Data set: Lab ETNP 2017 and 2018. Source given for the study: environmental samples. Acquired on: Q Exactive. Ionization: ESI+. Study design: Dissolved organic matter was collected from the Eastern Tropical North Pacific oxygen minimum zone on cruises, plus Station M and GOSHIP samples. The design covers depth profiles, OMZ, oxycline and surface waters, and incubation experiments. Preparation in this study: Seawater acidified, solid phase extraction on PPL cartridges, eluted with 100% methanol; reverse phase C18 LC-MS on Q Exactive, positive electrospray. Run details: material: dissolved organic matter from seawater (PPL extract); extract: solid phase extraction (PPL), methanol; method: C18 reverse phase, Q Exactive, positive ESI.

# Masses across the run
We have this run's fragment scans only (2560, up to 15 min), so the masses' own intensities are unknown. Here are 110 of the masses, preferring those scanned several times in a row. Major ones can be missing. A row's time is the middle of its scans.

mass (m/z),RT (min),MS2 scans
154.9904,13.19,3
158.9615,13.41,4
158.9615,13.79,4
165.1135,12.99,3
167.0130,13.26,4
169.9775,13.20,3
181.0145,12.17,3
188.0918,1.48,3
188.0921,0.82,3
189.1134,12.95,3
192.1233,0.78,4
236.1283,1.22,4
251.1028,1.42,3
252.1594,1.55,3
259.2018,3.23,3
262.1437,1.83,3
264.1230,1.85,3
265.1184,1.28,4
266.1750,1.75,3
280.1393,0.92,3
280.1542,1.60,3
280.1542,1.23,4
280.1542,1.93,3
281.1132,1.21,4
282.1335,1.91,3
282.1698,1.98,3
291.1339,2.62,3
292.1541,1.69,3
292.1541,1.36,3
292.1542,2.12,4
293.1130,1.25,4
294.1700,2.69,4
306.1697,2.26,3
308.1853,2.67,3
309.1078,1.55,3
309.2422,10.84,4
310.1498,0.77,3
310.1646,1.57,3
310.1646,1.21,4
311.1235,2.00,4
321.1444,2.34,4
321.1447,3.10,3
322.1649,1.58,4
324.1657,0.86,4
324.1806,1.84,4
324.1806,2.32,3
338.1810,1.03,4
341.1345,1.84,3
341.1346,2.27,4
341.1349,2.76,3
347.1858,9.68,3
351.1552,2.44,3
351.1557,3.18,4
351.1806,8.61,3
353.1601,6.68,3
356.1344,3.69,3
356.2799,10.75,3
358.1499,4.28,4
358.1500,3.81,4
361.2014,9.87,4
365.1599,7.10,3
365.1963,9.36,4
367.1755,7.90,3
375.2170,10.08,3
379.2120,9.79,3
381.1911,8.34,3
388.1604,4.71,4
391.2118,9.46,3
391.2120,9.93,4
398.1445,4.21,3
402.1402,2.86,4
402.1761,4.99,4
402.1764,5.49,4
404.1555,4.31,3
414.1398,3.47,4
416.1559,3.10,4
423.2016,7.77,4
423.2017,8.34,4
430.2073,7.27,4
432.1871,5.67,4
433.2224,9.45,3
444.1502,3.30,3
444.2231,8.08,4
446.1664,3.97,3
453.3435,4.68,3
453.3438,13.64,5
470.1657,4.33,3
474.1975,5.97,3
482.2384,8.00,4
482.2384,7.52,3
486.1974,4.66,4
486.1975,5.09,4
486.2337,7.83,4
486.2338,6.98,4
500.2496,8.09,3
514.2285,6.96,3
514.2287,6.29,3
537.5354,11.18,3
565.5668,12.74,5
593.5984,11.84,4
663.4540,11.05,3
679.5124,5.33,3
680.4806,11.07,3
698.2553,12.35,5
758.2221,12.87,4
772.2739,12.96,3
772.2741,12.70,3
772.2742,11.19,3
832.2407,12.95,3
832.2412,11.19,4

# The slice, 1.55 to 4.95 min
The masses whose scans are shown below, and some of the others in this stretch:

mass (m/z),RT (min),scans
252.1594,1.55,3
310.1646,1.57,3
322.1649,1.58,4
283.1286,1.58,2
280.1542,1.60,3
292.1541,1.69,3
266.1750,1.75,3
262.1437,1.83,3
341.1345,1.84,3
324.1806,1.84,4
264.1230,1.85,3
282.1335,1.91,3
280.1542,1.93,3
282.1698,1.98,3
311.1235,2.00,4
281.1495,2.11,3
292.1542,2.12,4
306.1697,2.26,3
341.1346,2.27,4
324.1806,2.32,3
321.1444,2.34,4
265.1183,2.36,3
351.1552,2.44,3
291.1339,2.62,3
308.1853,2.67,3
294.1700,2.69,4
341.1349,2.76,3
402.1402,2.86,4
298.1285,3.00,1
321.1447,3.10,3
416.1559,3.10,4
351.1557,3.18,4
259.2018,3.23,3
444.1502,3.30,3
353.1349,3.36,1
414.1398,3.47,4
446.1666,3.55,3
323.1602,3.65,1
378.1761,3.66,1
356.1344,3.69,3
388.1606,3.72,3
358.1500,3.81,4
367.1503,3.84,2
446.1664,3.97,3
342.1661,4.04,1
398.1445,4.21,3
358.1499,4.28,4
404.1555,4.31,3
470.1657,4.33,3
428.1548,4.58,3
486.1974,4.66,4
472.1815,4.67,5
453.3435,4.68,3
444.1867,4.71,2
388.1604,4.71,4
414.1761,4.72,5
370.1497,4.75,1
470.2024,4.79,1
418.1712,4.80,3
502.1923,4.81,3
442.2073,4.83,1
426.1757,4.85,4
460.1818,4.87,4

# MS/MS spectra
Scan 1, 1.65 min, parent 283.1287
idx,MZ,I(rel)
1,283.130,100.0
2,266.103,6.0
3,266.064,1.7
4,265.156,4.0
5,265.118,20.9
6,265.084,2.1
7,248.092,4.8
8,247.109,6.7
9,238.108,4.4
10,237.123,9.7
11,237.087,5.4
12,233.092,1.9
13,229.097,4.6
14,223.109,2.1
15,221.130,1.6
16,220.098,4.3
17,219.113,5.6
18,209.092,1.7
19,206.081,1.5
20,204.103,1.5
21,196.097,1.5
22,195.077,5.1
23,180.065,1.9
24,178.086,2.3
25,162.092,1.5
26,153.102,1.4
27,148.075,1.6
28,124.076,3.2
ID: Ion formula C13H19N2O5+; adduct and structure open. Confidence 1.00.
Fragment ions:
124.076 = C7H10NO+ (loss of C6H9NO4)
148.075 = C9H10NO+ (loss of C4H9NO4)
153.102 = C8H13N2O+ (loss of C5H6O4)
162.092 = C10H12NO+ (loss of C3H7NO4)
178.086 = C10H12NO2+ (loss of C3H7NO3)
180.065 = C9H10NO3+ (loss of C4H9NO2)
195.077 = C9H11N2O3+ (loss of C4H8O2)
196.097 = C10H14NO3+ (loss of C3H5NO2)
204.103 = C12H14NO2+ (loss of CH5NO3)
206.081 = C11H12NO3+ (loss of C2H7NO2)
209.092 = C10H13N2O3+ (loss of C3H6O2)
219.113 = C12H15N2O2+ (loss of CH2O2 + H2O)
220.098 = C12H14NO3+ (loss of CH5NO2)
229.097 = C13H13N2O2+ (loss of 3 H2O)
233.092 = C12H13N2O3+
237.087 = C11H13N2O4+ (loss of C2H6O)
237.123 = C12H17N2O3+ (loss of CH2O2)
238.108 = C12H16NO4+ (loss of CH3NO)
248.092 = C13H14NO4+ (loss of H2O + NH3)
265.118 = C13H17N2O4+ (loss of H2O)
266.103 = C13H16NO5+ (loss of NH3)
283.130 = C13H19N2O5+ precursor

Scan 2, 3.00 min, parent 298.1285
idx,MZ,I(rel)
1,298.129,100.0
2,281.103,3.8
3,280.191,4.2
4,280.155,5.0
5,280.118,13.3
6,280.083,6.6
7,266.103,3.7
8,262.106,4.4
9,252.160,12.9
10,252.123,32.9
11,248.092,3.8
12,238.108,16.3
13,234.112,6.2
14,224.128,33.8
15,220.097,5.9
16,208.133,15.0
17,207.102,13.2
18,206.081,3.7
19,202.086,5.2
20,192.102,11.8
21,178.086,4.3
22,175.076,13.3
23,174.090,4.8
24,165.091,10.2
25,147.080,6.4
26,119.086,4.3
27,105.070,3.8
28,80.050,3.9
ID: C14H20NO6+; most likely C14H19NO6 as [M+H]+. No structure assigned. Confidence 0.93. Class: Carboxylic acids and derivatives.
Fragment ions:
80.050 = C5H6N+
105.070 = C8H9+ (loss of C6H11NO6)
119.086 = C9H11+ (loss of C5H9NO6)
147.080 = C10H11O+ (loss of C4H9NO5)
165.091 = C10H13O2+ (loss of C4H7NO4)
174.090 = C11H12NO+ (loss of C3H8O5)
175.076 = C11H11O2+ (loss of C3H9NO4)
178.086 = C10H12NO2+ (loss of C4H8O4)
192.102 = C11H14NO2+ (loss of C3H6O4)
202.086 = C12H12NO2+
206.081 = C11H12NO3+ (loss of C3H8O3)
207.102 = C12H15O3+ (loss of C2H5NO3)
208.133 = C12H18NO2+ (loss of C2H2O4)
220.097 = C12H14NO3+ (loss of C2H6O3)
224.128 = C12H18NO3+ (loss of C2H2O3)
234.112 = C13H16NO3+ (loss of CH2O2 + H2O)
238.108 = C12H16NO4+ (loss of C2H4O2)
248.092 = C13H14NO4+
252.123 = C13H18NO4+ (loss of CH2O2)
266.103 = C13H16NO5+ (loss of CH4O)
280.118 = C14H18NO5+ (loss of H2O)
281.103 = C14H17O6+ (loss of NH3)
298.129 = C14H20NO6+ precursor

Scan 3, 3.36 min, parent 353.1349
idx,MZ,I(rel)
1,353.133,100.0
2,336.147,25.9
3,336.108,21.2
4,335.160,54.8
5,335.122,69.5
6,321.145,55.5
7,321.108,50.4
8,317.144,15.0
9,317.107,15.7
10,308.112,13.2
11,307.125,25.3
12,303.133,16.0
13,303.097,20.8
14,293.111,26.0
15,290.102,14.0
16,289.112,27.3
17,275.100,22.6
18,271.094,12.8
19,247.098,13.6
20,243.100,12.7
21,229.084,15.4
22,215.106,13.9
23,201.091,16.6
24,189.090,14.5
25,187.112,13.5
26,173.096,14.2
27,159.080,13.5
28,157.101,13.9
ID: Tentative composition C16H21N2O7+.

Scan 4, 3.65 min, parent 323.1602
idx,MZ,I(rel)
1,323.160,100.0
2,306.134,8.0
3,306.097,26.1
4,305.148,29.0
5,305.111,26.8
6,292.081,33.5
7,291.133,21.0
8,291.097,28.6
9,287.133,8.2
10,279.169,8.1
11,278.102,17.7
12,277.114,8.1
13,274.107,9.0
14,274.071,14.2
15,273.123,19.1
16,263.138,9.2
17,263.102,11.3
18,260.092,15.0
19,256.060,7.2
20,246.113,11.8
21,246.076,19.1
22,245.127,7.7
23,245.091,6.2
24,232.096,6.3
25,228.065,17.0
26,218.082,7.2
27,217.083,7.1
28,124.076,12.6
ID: Ion formula C16H23N2O5+; adduct and structure open. Confidence 0.98.
Fragment ions:
124.076 = C7H10NO+ (loss of C9H13NO4)
218.082 = C12H12NO3+ (loss of C4H11NO2)
228.065 = C13H10NO3+
232.096 = C13H14NO3+ (loss of C3H9NO2)
246.076 = C13H12NO4+
246.113 = C14H16NO3+ (loss of C2H7NO2)
260.092 = C14H14NO4+
263.102 = C13H15N2O4+ (loss of C3H8O)
263.138 = C14H19N2O3+ (loss of C2H4O2)
273.123 = C15H17N2O3+
274.107 = C15H16NO4+
278.102 = C14H16NO5+ (loss of C2H7N)
279.169 = C15H23N2O3+ (loss of CO2)
291.133 = C15H19N2O4+ (loss of CH4O)
306.134 = C16H20NO5+ (loss of NH3)
323.160 = C16H23N2O5+ precursor

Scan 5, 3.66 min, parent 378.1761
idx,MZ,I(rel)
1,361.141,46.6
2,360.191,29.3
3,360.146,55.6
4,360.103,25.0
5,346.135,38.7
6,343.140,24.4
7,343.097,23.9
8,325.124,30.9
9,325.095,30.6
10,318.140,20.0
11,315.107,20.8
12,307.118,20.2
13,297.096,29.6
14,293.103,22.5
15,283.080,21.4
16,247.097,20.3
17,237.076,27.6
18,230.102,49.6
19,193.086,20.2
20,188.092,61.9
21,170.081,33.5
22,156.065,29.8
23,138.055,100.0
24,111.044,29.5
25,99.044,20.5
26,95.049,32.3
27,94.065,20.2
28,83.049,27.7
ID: Tentative composition C16H28NO9+. Confidence 0.84.
Fragment ions:
83.049 = C5H7O+
95.049 = C6H7O+
99.044 = C5H7O2+
111.044 = C6H7O2+
156.065 = C7H10NO3+
170.081 = C8H12NO3+
188.092 = C8H14NO4+ (loss of C8H14O5)
193.086 = C11H13O3+
230.102 = C10H16NO5+ (loss of C6H12O4)
247.097 = C14H15O4+
283.080 = C13H15O7+
293.103 = C15H17O6+
297.096 = C14H17O7+
307.118 = C16H19O6+
315.107 = C14H19O8+
343.140 = C16H23O8+ (loss of H2O + NH3)

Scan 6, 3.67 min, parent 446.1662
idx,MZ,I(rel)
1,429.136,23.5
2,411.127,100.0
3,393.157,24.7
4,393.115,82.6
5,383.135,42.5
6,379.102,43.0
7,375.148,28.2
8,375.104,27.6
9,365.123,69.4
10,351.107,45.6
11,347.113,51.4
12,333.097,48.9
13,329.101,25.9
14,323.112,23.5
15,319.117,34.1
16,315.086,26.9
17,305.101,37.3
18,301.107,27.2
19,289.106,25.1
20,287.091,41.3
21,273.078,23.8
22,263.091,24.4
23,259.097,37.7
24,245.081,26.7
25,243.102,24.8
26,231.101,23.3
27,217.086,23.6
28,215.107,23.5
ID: Tentative composition C19H28NO11+. Confidence 0.69.
Fragment ions:
215.107 = C14H15O2+
217.086 = C13H13O3+
231.101 = C14H15O3+
243.102 = C15H15O3+
245.081 = C14H13O4+
263.091 = C14H15O5+ (loss of C5H13NO6)
287.091 = C16H15O5+
289.106 = C16H17O5+
301.107 = C17H17O5+
305.101 = C16H17O6+
315.086 = C17H15O6+
319.117 = C17H19O6+
323.112 = C16H19O7+ (loss of C3H9NO4)
329.101 = C18H17O6+
333.097 = C17H17O7+
347.113 = C18H19O7+
351.107 = C17H19O8+
365.123 = C18H21O8+
379.102 = C18H19O9+
383.135 = C18H23O9+ (loss of CH5NO2)

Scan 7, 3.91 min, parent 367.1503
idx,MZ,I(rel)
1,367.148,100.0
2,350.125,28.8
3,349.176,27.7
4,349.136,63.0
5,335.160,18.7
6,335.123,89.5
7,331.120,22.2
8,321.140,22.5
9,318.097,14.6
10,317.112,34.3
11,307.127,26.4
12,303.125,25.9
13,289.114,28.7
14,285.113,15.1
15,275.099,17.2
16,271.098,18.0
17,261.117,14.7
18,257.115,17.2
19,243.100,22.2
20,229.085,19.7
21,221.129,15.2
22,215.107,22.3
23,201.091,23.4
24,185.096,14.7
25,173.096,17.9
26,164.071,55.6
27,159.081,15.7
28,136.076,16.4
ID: Ion formula C17H23N2O7+; adduct and structure open. Confidence 0.97.
Fragment ions:
136.076 = C8H10NO+
159.081 = C11H11O+
164.071 = C9H10NO2+
173.096 = C12H13O+ (loss of C5H10N2O6)
185.096 = C13H13O+ (loss of C4H10N2O6)
201.091 = C13H13O2+ (loss of C4H10N2O5)
215.107 = C14H15O2+ (loss of C3H8N2O5)
221.129 = C12H17N2O2+ (loss of C5H6O5)
271.098 = C16H15O4+
318.097 = C16H16NO6+
335.123 = C16H19N2O6+ (loss of CH4O)
367.148 = C17H23N2O7+ precursor

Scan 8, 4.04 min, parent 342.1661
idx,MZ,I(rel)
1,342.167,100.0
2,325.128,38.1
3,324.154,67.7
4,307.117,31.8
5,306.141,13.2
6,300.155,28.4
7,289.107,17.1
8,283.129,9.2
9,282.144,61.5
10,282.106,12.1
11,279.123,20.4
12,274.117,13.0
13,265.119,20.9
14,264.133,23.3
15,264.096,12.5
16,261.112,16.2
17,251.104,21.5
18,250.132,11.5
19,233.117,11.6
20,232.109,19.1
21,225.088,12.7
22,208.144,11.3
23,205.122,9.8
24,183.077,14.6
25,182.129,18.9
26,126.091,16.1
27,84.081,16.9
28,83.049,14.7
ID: Tentative composition C15H24N3O6+. Confidence 0.71.
Fragment ions:
83.049 = C5H7O+
84.081 = C5H10N+
126.091 = C7H12NO+
182.129 = C9H16N3O+ (loss of C6H8O5)
183.077 = C8H11N2O3+ (loss of C7H13NO3)
205.122 = C13H17O2+ (loss of C2H7N3O4)
208.144 = C11H18N3O+ (loss of C4H6O5)
225.088 = C10H13N2O4+ (loss of C5H11NO2)
232.109 = C14H16O3+•
233.117 = C14H17O3+ (loss of CH7N3O3)
250.132 = C13H18N2O3+•
265.119 = C13H17N2O4+ (loss of C2H7NO2)
282.144 = C13H20N3O4+ (loss of C2H4O2)
283.129 = C13H19N2O5+ (loss of C2H5NO)
300.155 = C13H22N3O5+ (loss of C2H2O)
324.154 = C15H22N3O5+ (loss of H2O)
342.167 = C15H24N3O6+ precursor

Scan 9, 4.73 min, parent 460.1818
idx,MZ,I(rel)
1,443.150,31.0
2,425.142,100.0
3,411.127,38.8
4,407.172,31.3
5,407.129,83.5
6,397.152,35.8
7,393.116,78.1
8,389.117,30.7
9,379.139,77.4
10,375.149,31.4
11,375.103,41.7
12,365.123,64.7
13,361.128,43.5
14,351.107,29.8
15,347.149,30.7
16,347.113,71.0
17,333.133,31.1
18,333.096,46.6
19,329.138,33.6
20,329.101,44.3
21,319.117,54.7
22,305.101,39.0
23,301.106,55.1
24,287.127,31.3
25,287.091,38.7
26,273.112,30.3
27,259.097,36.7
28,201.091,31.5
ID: Ion formula C20H30NO11+; adduct and structure open. Confidence 0.99.
Fragment ions:
201.091 = C13H13O2+
287.127 = C17H19O4+
301.106 = C17H17O5+
319.117 = C17H19O6+
329.101 = C18H17O6+
329.138 = C19H21O5+
333.096 = C17H17O7+
333.133 = C18H21O6+
347.113 = C18H19O7+
347.149 = C19H23O6+
351.107 = C17H19O8+
361.128 = C19H21O7+
365.123 = C18H21O8+
379.139 = C19H23O8+
411.127 = C19H23O10+

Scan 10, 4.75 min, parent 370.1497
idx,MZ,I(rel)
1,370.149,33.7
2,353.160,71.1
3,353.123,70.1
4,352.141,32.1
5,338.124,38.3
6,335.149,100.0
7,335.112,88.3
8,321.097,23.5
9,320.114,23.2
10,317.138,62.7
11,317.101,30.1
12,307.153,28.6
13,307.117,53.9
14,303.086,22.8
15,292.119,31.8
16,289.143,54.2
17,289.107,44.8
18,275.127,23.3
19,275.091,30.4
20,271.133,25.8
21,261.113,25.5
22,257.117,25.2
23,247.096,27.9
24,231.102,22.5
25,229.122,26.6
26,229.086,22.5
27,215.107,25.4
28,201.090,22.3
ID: Ion formula C17H24NO8+; adduct and structure open. Confidence 0.99.
Fragment ions:
201.090 = C13H13O2+ (loss of C4H11NO6)
215.107 = C14H15O2+ (loss of C3H9NO6)
229.086 = C14H13O3+
229.122 = C15H17O2+ (loss of C2H7NO6)
231.102 = C14H15O3+ (loss of C3H9NO5)
247.096 = C14H15O4+ (loss of C3H9NO4)
257.117 = C16H17O3+
261.113 = C15H17O4+ (loss of C2H7NO4)
275.091 = C15H15O5+
275.127 = C16H19O4+ (loss of CH5NO4)
289.107 = C16H17O5+
292.119 = C15H18NO5+ (loss of C2H6O3)
303.086 = C16H15O6+
307.117 = C16H19O6+ (loss of CH5NO2)
317.101 = C17H17O6+ (loss of 2 H2O + NH3)
320.114 = C16H18NO6+
321.097 = C16H17O7+
335.112 = C17H19O7+ (loss of H2O + NH3)
338.124 = C16H20NO7+ (loss of CH4O)
353.123 = C17H21O8+ (loss of NH3)
370.149 = C17H24NO8+ precursor

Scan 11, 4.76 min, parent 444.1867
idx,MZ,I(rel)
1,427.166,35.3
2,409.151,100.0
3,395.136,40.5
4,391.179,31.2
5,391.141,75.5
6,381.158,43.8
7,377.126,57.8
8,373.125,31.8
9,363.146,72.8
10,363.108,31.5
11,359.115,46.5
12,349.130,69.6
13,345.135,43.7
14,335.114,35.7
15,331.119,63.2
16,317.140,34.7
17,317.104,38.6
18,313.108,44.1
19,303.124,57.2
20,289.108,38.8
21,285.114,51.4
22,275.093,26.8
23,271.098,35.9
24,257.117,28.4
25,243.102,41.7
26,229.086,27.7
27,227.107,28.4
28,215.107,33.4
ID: Ion formula C20H30NO10+; adduct and structure open. A better scan would help confirm this.

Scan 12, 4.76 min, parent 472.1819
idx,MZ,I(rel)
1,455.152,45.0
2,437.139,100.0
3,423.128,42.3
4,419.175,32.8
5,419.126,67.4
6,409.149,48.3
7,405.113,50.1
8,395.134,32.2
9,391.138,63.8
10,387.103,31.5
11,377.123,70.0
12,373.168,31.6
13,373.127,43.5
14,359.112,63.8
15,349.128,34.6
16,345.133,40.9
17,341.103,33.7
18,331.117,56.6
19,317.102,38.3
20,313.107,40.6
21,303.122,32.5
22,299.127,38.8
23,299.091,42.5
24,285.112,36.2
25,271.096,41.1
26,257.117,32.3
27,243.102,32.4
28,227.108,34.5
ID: C21H30NO11+; most likely C21H26O11 as [M+NH4]+. No structure assigned. Confidence 0.98.
Fragment ions:
227.108 = C15H15O2+
243.102 = C15H15O3+
257.117 = C16H17O3+
299.127 = C18H19O4+
303.122 = C17H19O5+ (loss of C4H11NO6)
313.107 = C18H17O5+
331.117 = C18H19O6+
341.103 = C19H17O6+
345.133 = C19H21O6+
349.128 = C18H21O7+ (loss of C3H9NO4)
359.112 = C19H19O7+
373.127 = C20H21O7+
377.123 = C19H21O8+
391.138 = C20H23O8+
395.134 = C19H23O9+ (loss of C2H7NO2)
409.149 = C20H25O9+ (loss of CH5NO2)
423.128 = C20H23O10+

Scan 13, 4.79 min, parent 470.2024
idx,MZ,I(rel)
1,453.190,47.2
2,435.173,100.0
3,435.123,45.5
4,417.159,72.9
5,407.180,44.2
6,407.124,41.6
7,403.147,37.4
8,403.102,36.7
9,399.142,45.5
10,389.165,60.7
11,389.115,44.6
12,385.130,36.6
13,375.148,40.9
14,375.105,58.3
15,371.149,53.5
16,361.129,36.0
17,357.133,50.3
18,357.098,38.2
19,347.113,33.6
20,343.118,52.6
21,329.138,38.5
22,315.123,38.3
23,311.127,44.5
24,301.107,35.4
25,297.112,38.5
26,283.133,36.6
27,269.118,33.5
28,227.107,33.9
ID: Ion formula C22H32NO10+; adduct and structure open.

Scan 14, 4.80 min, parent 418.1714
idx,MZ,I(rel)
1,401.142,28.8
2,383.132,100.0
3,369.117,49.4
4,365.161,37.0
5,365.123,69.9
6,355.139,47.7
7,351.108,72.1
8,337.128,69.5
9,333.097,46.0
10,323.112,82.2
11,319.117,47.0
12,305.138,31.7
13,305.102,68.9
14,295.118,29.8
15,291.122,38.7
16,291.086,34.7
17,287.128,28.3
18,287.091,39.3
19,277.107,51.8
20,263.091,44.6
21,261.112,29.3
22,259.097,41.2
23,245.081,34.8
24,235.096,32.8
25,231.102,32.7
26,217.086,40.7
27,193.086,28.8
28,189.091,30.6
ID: C18H28NO10+; most likely C18H24O10 as [M+NH4]+. No structure assigned. Confidence 0.92.
Fragment ions:
189.091 = C12H13O2+
193.086 = C11H13O3+
217.086 = C13H13O3+
235.096 = C13H15O4+ (loss of C5H13NO6)
259.097 = C15H15O4+
261.112 = C15H17O4+
277.107 = C15H17O5+
287.091 = C16H15O5+
287.128 = C17H19O4+
291.086 = C15H15O6+
291.122 = C16H19O5+
295.118 = C15H19O6+ (loss of C3H9NO4)
305.102 = C16H17O6+
305.138 = C17H21O5+
319.117 = C17H19O6+
323.112 = C16H19O7+
333.097 = C17H17O7+
337.128 = C17H21O7+
351.108 = C17H19O8+
355.139 = C17H23O8+ (loss of CH5NO2)
365.123 = C18H21O8+ (loss of 2 H2O + NH3)
369.117 = C17H21O9+

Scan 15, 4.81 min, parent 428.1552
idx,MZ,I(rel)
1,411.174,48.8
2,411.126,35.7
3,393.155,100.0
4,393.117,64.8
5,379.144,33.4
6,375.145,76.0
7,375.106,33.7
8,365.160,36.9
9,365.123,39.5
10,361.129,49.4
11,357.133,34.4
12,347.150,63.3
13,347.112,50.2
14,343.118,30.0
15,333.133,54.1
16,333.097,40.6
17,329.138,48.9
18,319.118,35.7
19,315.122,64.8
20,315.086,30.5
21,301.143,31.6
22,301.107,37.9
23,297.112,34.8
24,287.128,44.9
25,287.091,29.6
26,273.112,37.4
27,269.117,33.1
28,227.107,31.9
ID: C19H26NO10+; most likely C19H22O10 as [M+NH4]+. No structure assigned. Confidence 0.95.
Fragment ions:
227.107 = C15H15O2+
269.117 = C17H17O3+
273.112 = C16H17O4+ (loss of C3H9NO6)
287.091 = C16H15O5+
287.128 = C17H19O4+ (loss of C2H7NO6)
297.112 = C18H17O4+
301.107 = C17H17O5+
301.143 = C18H21O4+ (loss of CH5NO6)
315.086 = C17H15O6+
315.122 = C18H19O5+
319.118 = C17H19O6+ (loss of C2H7NO4)
333.097 = C17H17O7+
333.133 = C18H21O6+ (loss of CH5NO4)
347.112 = C18H19O7+
365.123 = C18H21O8+ (loss of CH5NO2)
375.106 = C19H19O8+ (loss of 2 H2O + NH3)
393.117 = C19H21O9+ (loss of H2O + NH3)

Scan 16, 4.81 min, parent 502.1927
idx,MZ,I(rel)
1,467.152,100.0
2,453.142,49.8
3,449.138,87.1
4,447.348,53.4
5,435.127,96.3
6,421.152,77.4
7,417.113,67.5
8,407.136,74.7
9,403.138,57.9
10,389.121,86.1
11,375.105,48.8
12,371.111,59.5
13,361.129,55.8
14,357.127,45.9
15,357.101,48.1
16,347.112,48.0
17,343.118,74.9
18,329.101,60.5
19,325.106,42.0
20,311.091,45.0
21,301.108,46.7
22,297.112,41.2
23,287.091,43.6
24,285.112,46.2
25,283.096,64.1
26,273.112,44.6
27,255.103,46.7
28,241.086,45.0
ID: Ion formula C22H32NO12+; adduct and structure open.

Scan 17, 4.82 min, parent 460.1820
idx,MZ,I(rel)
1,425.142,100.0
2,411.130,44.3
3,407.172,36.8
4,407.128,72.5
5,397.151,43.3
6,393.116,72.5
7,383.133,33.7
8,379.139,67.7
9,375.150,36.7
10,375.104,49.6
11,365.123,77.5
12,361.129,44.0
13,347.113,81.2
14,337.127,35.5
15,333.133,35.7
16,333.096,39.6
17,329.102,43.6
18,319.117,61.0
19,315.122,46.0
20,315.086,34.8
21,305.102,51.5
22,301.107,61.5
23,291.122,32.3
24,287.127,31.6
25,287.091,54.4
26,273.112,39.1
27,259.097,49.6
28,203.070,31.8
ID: C20H30NO11+; most likely C20H26O11 as [M+NH4]+. No structure assigned. Confidence 0.95.
Fragment ions:
203.070 = C12H11O3+
287.127 = C17H19O4+
291.122 = C16H19O5+ (loss of C4H11NO6)
301.107 = C17H17O5+
315.086 = C17H15O6+
315.122 = C18H19O5+
319.117 = C17H19O6+
329.102 = C18H17O6+
333.096 = C17H17O7+
333.133 = C18H21O6+
337.127 = C17H21O7+ (loss of C3H9NO4)
347.113 = C18H19O7+
361.129 = C19H21O7+
365.123 = C18H21O8+
379.139 = C19H23O8+
383.133 = C18H23O9+ (loss of C2H7NO2)
397.151 = C19H25O9+ (loss of CH5NO2)
411.130 = C19H23O10+

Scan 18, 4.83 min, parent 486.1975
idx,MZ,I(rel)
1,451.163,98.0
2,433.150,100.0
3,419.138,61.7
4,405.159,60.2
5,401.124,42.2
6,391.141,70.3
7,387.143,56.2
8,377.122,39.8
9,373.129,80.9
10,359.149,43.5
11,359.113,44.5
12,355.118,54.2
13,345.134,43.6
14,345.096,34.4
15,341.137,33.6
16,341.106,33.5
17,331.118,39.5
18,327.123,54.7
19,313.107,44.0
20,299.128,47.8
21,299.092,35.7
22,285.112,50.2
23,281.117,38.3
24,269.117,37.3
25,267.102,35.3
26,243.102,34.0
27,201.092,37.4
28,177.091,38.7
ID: Ion formula C22H32NO11+; adduct and structure open.

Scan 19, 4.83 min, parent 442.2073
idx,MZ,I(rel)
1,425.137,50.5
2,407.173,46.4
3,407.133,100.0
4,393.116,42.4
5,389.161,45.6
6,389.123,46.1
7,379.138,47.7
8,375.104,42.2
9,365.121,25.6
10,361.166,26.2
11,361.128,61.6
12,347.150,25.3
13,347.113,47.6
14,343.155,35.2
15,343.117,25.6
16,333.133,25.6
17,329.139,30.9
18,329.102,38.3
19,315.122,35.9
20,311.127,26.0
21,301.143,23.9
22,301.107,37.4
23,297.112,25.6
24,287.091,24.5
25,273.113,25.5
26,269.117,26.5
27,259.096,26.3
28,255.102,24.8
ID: Ion formula C21H32NO9+; adduct and structure open. Confidence 0.99.
Fragment ions:
297.112 = C18H17O4+
301.143 = C18H21O4+
311.127 = C19H19O4+
315.122 = C18H19O5+
329.102 = C18H17O6+
329.139 = C19H21O5+
333.133 = C18H21O6+
343.117 = C19H19O6+
343.155 = C20H23O5+
347.113 = C18H19O7+
347.150 = C19H23O6+
361.128 = C19H21O7+
361.166 = C20H25O6+
379.138 = C19H23O8+
389.161 = C21H25O7+ (loss of 2 H2O + NH3)

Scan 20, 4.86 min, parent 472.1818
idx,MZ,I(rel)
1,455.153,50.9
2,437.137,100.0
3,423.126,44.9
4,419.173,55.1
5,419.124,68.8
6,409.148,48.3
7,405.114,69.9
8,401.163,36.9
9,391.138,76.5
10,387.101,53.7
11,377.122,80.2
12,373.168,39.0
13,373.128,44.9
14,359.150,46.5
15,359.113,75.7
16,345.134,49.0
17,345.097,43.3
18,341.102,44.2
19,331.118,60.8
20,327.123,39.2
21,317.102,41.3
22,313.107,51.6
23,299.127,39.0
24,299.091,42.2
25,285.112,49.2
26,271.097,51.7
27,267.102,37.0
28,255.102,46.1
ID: C21H30NO11+; most likely C21H26O11 as [M+NH4]+. No structure assigned. Confidence 0.94.
Fragment ions:
255.102 = C16H15O3+
299.127 = C18H19O4+
313.107 = C18H17O5+
327.123 = C19H19O5+
331.118 = C18H19O6+
341.102 = C19H17O6+
345.097 = C18H17O7+
345.134 = C19H21O6+
359.113 = C19H19O7+
359.150 = C20H23O6+
373.128 = C20H21O7+
377.122 = C19H21O8+
391.138 = C20H23O8+
409.148 = C20H25O9+ (loss of CH5NO2)
455.153 = C21H27O11+ (loss of NH3)

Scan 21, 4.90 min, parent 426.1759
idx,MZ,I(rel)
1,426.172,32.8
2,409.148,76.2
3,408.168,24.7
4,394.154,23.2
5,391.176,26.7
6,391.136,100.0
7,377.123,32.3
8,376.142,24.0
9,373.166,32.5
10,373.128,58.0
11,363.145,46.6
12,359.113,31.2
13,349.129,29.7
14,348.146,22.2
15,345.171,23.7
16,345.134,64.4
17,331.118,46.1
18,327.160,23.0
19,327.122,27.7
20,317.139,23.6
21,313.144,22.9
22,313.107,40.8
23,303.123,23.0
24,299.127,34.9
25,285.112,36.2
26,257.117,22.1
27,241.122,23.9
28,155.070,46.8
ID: C20H28NO9+; most likely C20H24O9 as [M+NH4]+. No structure assigned. Confidence 0.96.
Fragment ions:
155.070 = C8H11O3+
241.122 = C16H17O2+ (loss of C4H11NO7)
257.117 = C16H17O3+ (loss of C4H11NO6)
285.112 = C17H17O4+
299.127 = C18H19O4+
303.123 = C17H19O5+ (loss of C3H9NO4)
313.107 = C18H17O5+
313.144 = C19H21O4+
317.139 = C18H21O5+ (loss of C2H7NO4)
327.122 = C19H19O5+
331.118 = C18H19O6+
345.134 = C19H21O6+
349.129 = C18H21O7+ (loss of C2H7NO2)
359.113 = C19H19O7+
363.145 = C19H23O7+ (loss of CH5NO2)
373.128 = C20H21O7+ (loss of 2 H2O + NH3)
377.123 = C19H21O8+
409.148 = C20H25O9+ (loss of NH3)
426.172 = C20H28NO9+ precursor

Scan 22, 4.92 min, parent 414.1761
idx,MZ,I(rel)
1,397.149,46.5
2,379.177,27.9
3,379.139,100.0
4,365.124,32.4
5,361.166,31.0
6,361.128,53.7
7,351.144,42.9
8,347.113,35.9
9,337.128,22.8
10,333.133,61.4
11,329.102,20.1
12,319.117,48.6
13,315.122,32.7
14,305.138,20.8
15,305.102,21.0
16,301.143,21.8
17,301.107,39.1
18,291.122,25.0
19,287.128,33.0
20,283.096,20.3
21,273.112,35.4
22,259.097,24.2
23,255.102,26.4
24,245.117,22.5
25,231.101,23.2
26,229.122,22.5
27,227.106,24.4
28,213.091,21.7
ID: Reads as metal adduct ion. Confidence 0.74.

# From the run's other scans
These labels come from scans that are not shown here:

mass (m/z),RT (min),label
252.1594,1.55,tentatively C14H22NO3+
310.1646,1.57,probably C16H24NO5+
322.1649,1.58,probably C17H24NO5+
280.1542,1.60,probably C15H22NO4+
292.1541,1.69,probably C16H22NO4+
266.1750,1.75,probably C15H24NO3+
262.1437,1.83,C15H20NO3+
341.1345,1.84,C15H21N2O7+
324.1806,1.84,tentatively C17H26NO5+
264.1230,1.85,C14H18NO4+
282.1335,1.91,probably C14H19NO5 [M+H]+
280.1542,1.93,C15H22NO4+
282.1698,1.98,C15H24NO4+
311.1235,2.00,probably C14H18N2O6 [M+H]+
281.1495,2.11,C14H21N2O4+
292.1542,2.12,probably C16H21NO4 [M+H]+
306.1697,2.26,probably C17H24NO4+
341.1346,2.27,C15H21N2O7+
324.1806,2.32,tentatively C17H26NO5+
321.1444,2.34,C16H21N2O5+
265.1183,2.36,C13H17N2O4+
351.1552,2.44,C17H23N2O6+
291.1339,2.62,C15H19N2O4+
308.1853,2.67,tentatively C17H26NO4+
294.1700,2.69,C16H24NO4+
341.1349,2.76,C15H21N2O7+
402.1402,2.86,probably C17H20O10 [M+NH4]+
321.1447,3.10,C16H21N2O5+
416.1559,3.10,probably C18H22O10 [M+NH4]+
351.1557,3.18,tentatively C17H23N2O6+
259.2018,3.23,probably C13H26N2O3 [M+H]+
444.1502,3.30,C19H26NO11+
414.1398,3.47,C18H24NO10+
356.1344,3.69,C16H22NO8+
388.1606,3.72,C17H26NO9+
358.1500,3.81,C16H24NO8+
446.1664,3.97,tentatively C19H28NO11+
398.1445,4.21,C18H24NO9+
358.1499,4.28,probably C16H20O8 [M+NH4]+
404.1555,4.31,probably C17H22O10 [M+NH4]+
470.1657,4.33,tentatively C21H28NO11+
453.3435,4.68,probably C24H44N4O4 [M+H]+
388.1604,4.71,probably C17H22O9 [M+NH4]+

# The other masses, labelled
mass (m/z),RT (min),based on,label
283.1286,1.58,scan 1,C13H19N2O5+
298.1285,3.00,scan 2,probably C14H19NO6 [M+H]+
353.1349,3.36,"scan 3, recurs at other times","tentatively C16H21N2O7+ (perhaps background, or a peak's tail)"
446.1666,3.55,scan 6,tentatively C19H28NO11+
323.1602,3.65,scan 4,C16H23N2O5+
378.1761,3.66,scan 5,tentatively C16H28NO9+
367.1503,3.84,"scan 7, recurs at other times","C17H23N2O7+ (perhaps background, or a peak's tail)"
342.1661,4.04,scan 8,tentatively C15H24N3O6+
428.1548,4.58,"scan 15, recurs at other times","probably C19H22O10 [M+NH4]+ (perhaps background, or a peak's tail)"
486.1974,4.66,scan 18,probably C22H32NO11+
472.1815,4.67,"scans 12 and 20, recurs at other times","probably C21H26O11 [M+NH4]+ (perhaps background, or a peak's tail)"
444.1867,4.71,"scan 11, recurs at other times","probably C20H30NO10+ (perhaps background, or a peak's tail)"
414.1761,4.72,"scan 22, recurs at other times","probably a metal adduct ion (perhaps background, or a peak's tail)"
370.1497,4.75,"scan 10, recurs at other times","C17H24NO8+ (perhaps background, or a peak's tail)"
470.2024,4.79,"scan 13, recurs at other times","probably C22H32NO10+ (perhaps background, or a peak's tail)"
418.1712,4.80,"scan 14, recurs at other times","probably C18H24O10 [M+NH4]+ (perhaps background, or a peak's tail)"
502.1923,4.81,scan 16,probably C22H32NO12+
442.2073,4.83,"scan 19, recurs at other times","C21H32NO9+ (perhaps background, or a peak's tail)"
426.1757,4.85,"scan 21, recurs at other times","probably C20H24O9 [M+NH4]+ (perhaps background, or a peak's tail)"
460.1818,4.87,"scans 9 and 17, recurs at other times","probably C20H26O11 [M+NH4]+ (perhaps background, or a peak's tail)"